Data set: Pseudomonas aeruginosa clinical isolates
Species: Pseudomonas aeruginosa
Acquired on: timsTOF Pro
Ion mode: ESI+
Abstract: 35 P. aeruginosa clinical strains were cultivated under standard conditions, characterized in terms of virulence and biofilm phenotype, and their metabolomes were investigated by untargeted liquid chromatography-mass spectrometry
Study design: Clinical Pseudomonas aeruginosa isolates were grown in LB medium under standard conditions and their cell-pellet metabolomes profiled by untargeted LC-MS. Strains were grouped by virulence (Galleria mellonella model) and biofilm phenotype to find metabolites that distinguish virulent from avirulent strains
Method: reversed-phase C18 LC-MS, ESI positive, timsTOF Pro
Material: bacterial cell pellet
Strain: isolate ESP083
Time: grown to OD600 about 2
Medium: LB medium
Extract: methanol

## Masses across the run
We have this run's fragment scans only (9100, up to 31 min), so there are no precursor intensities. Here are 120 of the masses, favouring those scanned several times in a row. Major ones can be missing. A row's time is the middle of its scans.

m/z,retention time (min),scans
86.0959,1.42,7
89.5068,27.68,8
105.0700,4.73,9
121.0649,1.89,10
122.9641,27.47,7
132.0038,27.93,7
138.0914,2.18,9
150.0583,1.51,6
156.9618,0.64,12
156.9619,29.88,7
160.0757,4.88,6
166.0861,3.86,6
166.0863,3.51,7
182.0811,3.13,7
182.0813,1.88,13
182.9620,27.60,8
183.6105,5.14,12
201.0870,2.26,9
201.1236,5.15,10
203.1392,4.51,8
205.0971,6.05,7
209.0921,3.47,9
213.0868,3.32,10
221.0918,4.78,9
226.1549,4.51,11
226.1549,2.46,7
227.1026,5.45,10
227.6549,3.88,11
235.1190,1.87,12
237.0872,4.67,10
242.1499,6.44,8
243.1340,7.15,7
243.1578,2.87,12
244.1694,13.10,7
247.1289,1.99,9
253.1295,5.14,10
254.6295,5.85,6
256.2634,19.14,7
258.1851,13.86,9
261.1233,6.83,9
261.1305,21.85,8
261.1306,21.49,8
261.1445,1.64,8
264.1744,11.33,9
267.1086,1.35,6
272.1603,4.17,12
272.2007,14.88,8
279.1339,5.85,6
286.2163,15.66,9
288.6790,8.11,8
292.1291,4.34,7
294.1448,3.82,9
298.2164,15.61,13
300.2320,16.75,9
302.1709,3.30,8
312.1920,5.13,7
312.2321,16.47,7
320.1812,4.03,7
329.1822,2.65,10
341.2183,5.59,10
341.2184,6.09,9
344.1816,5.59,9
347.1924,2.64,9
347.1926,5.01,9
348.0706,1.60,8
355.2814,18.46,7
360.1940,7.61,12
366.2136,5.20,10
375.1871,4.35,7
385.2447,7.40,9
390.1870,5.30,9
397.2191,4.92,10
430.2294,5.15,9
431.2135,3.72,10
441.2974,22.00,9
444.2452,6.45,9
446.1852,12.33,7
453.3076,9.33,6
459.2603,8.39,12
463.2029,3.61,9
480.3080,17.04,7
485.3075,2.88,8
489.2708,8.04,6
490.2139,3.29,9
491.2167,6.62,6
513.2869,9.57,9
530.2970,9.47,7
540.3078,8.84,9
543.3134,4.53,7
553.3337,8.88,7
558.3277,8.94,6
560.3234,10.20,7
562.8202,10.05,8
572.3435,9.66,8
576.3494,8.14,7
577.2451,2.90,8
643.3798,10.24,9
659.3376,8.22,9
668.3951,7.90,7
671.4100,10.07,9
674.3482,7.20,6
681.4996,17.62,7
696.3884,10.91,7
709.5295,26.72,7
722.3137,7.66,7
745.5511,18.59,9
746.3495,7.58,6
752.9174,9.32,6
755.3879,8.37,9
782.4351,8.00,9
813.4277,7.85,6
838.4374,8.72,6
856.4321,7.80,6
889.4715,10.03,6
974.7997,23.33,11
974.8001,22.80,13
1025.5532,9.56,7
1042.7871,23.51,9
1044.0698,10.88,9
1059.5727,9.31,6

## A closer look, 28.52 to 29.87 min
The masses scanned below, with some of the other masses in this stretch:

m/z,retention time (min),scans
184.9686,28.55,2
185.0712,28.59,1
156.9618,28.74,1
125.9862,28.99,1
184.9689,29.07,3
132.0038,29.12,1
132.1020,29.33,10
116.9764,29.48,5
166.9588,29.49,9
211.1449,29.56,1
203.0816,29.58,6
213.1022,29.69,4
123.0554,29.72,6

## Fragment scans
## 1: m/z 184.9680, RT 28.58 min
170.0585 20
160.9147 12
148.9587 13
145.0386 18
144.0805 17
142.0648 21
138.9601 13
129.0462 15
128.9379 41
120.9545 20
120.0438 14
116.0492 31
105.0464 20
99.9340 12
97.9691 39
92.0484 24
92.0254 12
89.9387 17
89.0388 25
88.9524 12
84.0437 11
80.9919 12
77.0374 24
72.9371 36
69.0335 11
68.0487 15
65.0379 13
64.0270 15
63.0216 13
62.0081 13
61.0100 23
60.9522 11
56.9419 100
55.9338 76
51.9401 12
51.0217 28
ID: Formula: undetermined. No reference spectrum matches.

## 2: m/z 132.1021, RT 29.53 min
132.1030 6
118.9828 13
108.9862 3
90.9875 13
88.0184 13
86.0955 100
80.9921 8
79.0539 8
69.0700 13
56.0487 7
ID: [M+H]+ of C6H13NO2; a weak lead is Leucine, CC(C)CC(N)C(=O)O or something close to it. (p = 0.58). Class: Carboxylic acids and derivatives. This scan alone may not settle the call.
Peak formulas, by exact mass:
  56.0487 C3H6N+ loss of C3H8O2
  69.0700 C5H9+ loss of CH5NO2
  79.0539 C6H7+ loss of 2 H2O + NH3
  86.0955 C5H12N+ loss of CH2O2
  132.1030 C6H14NO2+ (precursor)

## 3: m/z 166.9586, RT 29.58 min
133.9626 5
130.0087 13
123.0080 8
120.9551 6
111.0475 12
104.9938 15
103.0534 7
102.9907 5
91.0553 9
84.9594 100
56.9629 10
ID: Likely inorganic or metal-containing ion. This scan alone may not settle the call. (p = 0.78)

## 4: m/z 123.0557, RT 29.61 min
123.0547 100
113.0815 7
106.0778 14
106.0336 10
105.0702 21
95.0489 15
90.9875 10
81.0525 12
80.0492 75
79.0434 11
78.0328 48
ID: Composition C6H7N2O+; not identified further. This scan alone may not settle the call.

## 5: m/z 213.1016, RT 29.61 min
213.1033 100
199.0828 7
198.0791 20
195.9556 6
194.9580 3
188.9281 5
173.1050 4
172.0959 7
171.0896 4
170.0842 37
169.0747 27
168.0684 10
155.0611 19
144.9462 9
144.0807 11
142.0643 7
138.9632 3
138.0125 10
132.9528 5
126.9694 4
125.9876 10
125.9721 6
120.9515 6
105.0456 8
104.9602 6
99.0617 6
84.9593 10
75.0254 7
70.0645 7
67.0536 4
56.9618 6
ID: [M+H]+ of C13H12N2O; a weak lead is Harmine, COc1ccc2c(c1)[nH]c1c(C)nccc12 or something close to it.

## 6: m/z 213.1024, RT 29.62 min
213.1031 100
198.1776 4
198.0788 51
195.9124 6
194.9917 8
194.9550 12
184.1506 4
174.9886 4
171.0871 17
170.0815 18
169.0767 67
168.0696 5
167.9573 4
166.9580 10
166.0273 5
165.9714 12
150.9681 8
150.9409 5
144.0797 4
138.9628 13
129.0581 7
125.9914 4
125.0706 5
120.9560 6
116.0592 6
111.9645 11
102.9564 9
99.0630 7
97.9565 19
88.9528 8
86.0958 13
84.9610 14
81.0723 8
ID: C13H13N2O+; most likely C13H12N2O as [M+H]+. No structure assigned.

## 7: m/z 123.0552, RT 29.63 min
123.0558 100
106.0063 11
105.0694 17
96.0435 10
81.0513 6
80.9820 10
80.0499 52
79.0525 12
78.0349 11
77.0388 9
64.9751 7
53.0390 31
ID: [M+H]+ of C6H6N2O, probably Nicotinamide, NC(=O)c1cccnc1. (p = 0.84). Class: Pyridines and derivatives. This scan alone may not settle the call.
Peak formulas, by exact mass:
  53.0390 C4H5+ loss of C2H2N2O
  80.0499 C5H6N+ loss of HNCO
  96.0435 C5H6NO+ loss of HCN
  123.0558 C6H7N2O+ (precursor)
Possible structures for C6H6N2O [M+H]+ (probability):
  Nicotinamide, NC(=O)c1cccnc1 0.84
  not listed 0.16

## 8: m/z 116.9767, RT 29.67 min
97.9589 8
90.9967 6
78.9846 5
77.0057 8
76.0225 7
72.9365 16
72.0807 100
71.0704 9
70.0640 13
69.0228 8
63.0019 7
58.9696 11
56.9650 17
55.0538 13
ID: Formula: undetermined. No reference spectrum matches.

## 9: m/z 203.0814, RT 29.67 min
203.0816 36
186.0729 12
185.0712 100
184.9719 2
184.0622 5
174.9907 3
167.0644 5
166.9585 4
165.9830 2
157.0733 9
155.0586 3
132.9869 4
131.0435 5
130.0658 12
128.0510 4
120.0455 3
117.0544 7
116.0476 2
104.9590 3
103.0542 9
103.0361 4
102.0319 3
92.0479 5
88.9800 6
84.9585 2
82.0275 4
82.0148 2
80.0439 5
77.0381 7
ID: [M+H]+ of C11H10N2O2, probably Vasicinone, O=c1c2ccccc2nc2n1CCC2O. (p = 0.83). Class: Diazanaphthalenes. This scan alone may not settle the call.
Peak formulas, by exact mass:
  77.0381 C6H5+ phenyl
  103.0542 C8H7+ loss of C3H4N2O2
  130.0658 C9H8N+ loss of C2H3NO2
  185.0712 C11H9N2O+ loss of H2O
  203.0816 C11H11N2O2+ (precursor)
Possible structures for C11H10N2O2 [M+H]+ (probability):
  Vasicinone, O=c1c2ccccc2nc2n1CCC2O 0.83
  not listed 0.17

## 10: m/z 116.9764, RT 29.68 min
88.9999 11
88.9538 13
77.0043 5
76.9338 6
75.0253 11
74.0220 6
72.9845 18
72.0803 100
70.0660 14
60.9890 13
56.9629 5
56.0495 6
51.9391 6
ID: Formula: undetermined. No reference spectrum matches.

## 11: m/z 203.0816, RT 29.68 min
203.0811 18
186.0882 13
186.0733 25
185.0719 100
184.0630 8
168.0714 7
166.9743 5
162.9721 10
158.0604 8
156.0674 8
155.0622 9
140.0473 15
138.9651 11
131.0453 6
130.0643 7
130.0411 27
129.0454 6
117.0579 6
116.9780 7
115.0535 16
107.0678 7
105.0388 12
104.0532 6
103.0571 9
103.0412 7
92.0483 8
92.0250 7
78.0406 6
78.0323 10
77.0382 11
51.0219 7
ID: [M+H]+ of C11H10N2O2; best candidate, uncertain: Vasicinone, O=c1c2ccccc2nc2n1CCC2O. (p = 0.58). Class: Diazanaphthalenes.
Peak formulas, by exact mass:
  51.0219 C4H3+ loss of C7H8N2O2
  77.0382 C6H5+ loss of C5H6N2O2
  115.0535 C9H7+ loss of C2H4N2O2
  129.0454 C8H5N2+ loss of C3H6O2
  130.0411 C9H6O+•
  130.0643 C9H8N+ loss of C2H3NO2
  158.0604 C10H8NO+ loss of CH3NO
  185.0719 C11H9N2O+ loss of H2O
  203.0811 C11H11N2O2+ (precursor)
Possible structures for C11H10N2O2 [M+H]+ (probability):
  Vasicinone, O=c1c2ccccc2nc2n1CCC2O 0.58
  not listed 0.42

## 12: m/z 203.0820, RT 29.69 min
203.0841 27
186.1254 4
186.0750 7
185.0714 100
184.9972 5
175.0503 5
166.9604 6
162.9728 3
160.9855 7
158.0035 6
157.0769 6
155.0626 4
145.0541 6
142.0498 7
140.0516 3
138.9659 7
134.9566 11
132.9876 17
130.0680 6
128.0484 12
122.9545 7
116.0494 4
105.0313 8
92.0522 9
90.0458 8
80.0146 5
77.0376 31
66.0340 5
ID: [M+H]+ of C11H10N2O2; best candidate, uncertain: Vasicinone, O=c1c2ccccc2nc2n1CCC2O. (p = 0.58).
Peak formulas, by exact mass:
  66.0340 C4H4N+ loss of C7H7NO2
  77.0376 C6H5+ loss of C5H6N2O2
  116.0494 C8H6N+ loss of C3H5NO2
  157.0769 C10H9N2+ loss of CH2O2
  175.0503 C9H7N2O2+ loss of C2H4
  185.0714 C11H9N2O+ loss of H2O
Possible structures for C11H10N2O2 [M+H]+ (probability):
  Vasicinone, O=c1c2ccccc2nc2n1CCC2O 0.58
  not listed 0.42

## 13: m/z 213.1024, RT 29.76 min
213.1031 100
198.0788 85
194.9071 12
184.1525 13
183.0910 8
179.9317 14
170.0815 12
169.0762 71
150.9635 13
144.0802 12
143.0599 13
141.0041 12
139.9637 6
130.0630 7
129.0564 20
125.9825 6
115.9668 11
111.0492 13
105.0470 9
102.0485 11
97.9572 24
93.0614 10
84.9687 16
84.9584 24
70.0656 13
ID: C13H13N2O+; most likely C13H12N2O as [M+H]+. No structure assigned. (p = 0.76).
Peak formulas, by exact mass:
  70.0656 C4H8N+ loss of C9H5NO
  129.0564 C9H7N+•
  143.0599 C9H7N2+ loss of C4H6O
  144.0802 C10H10N+ loss of C3H3NO
  169.0762 C11H9N2+ loss of C2H4O
  183.0910 C12H11N2+ loss of CH2O
  198.0788 C12H10N2O+•
  213.1031 C13H13N2O+ (precursor)
Possible structures for C13H12N2O [M+H]+ (probability):
  7-methoxy-1-methyl-2H-pyrido[3,4-b]indole, COc1ccc2c3cc[nH]c(C)c-3nc2c1 0.13
  6-Methoxyharman, COc1ccc2[nH]c3c(C)nccc3c2c1 0.13
  Harmine, COc1ccc2c(c1)[nH]c1c(C)nccc12 0.10
  7-methoxy-1-methyl-5H-pyrido[4,3-b]indole, COc1ccc2c(c1)[nH]c1ccnc(C)c12 0.07
  not listed 0.57

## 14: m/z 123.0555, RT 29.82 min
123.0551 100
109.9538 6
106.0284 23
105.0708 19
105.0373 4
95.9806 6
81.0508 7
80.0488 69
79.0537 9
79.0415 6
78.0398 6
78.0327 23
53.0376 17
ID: [M+H]+ of C6H6N2O, probably Nicotinamide, NC(=O)c1cccnc1. This scan alone may not settle the call. (p = 0.81).
Peak formulas, by exact mass:
  53.0376 C4H5+ loss of C2H2N2O
  80.0488 C5H6N+ loss of HNCO
  106.0284 C6H4NO+ loss of NH3
  123.0551 C6H7N2O+ (precursor)
Possible structures for C6H6N2O [M+H]+ (probability):
  Nicotinamide, NC(=O)c1cccnc1 0.81
  not listed 0.19

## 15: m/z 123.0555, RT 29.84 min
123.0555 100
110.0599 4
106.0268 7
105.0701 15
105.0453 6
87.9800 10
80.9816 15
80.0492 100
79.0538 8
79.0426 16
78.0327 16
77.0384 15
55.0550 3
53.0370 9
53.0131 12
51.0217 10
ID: [M+H]+ of C6H6N2O, probably Nicotinamide, NC(=O)c1cccnc1. (p = 0.86). Class: Pyridines and derivatives. This scan alone may not settle the call.
Peak formulas, by exact mass:
  53.0131 C2HN2+ loss of C4H6O
  79.0426 C5H5N+•
  80.0492 C5H6N+ loss of HNCO
  105.0453 C6H5N2+ loss of H2O
  123.0555 C6H7N2O+ (precursor)
Possible structures for C6H6N2O [M+H]+ (probability):
  Nicotinamide, NC(=O)c1cccnc1 0.86
  not listed 0.14

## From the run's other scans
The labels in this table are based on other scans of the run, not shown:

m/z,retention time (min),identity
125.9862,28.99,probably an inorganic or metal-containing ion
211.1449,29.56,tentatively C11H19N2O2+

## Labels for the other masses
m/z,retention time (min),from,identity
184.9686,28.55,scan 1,unknown
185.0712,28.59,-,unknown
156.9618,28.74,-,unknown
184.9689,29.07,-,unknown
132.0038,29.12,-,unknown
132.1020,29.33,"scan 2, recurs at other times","tentatively Leucine or an isomer, C6H13NO2 [M+H]+ (perhaps background, or a peak's tail)"
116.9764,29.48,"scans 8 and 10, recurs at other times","unknown (perhaps background, or a peak's tail)"
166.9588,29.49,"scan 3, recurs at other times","probably an inorganic or metal-containing ion (perhaps background, or a peak's tail)"
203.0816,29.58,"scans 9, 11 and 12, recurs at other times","likely Vasicinone, C11H10N2O2 [M+H]+ (perhaps background, or a peak's tail)"
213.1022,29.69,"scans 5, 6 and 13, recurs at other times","tentatively Harmine or an isomer, C13H12N2O [M+H]+ (perhaps background, or a peak's tail)"
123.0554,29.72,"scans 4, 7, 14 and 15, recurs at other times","likely Nicotinamide, C6H6N2O [M+H]+ (perhaps background, or a peak's tail)"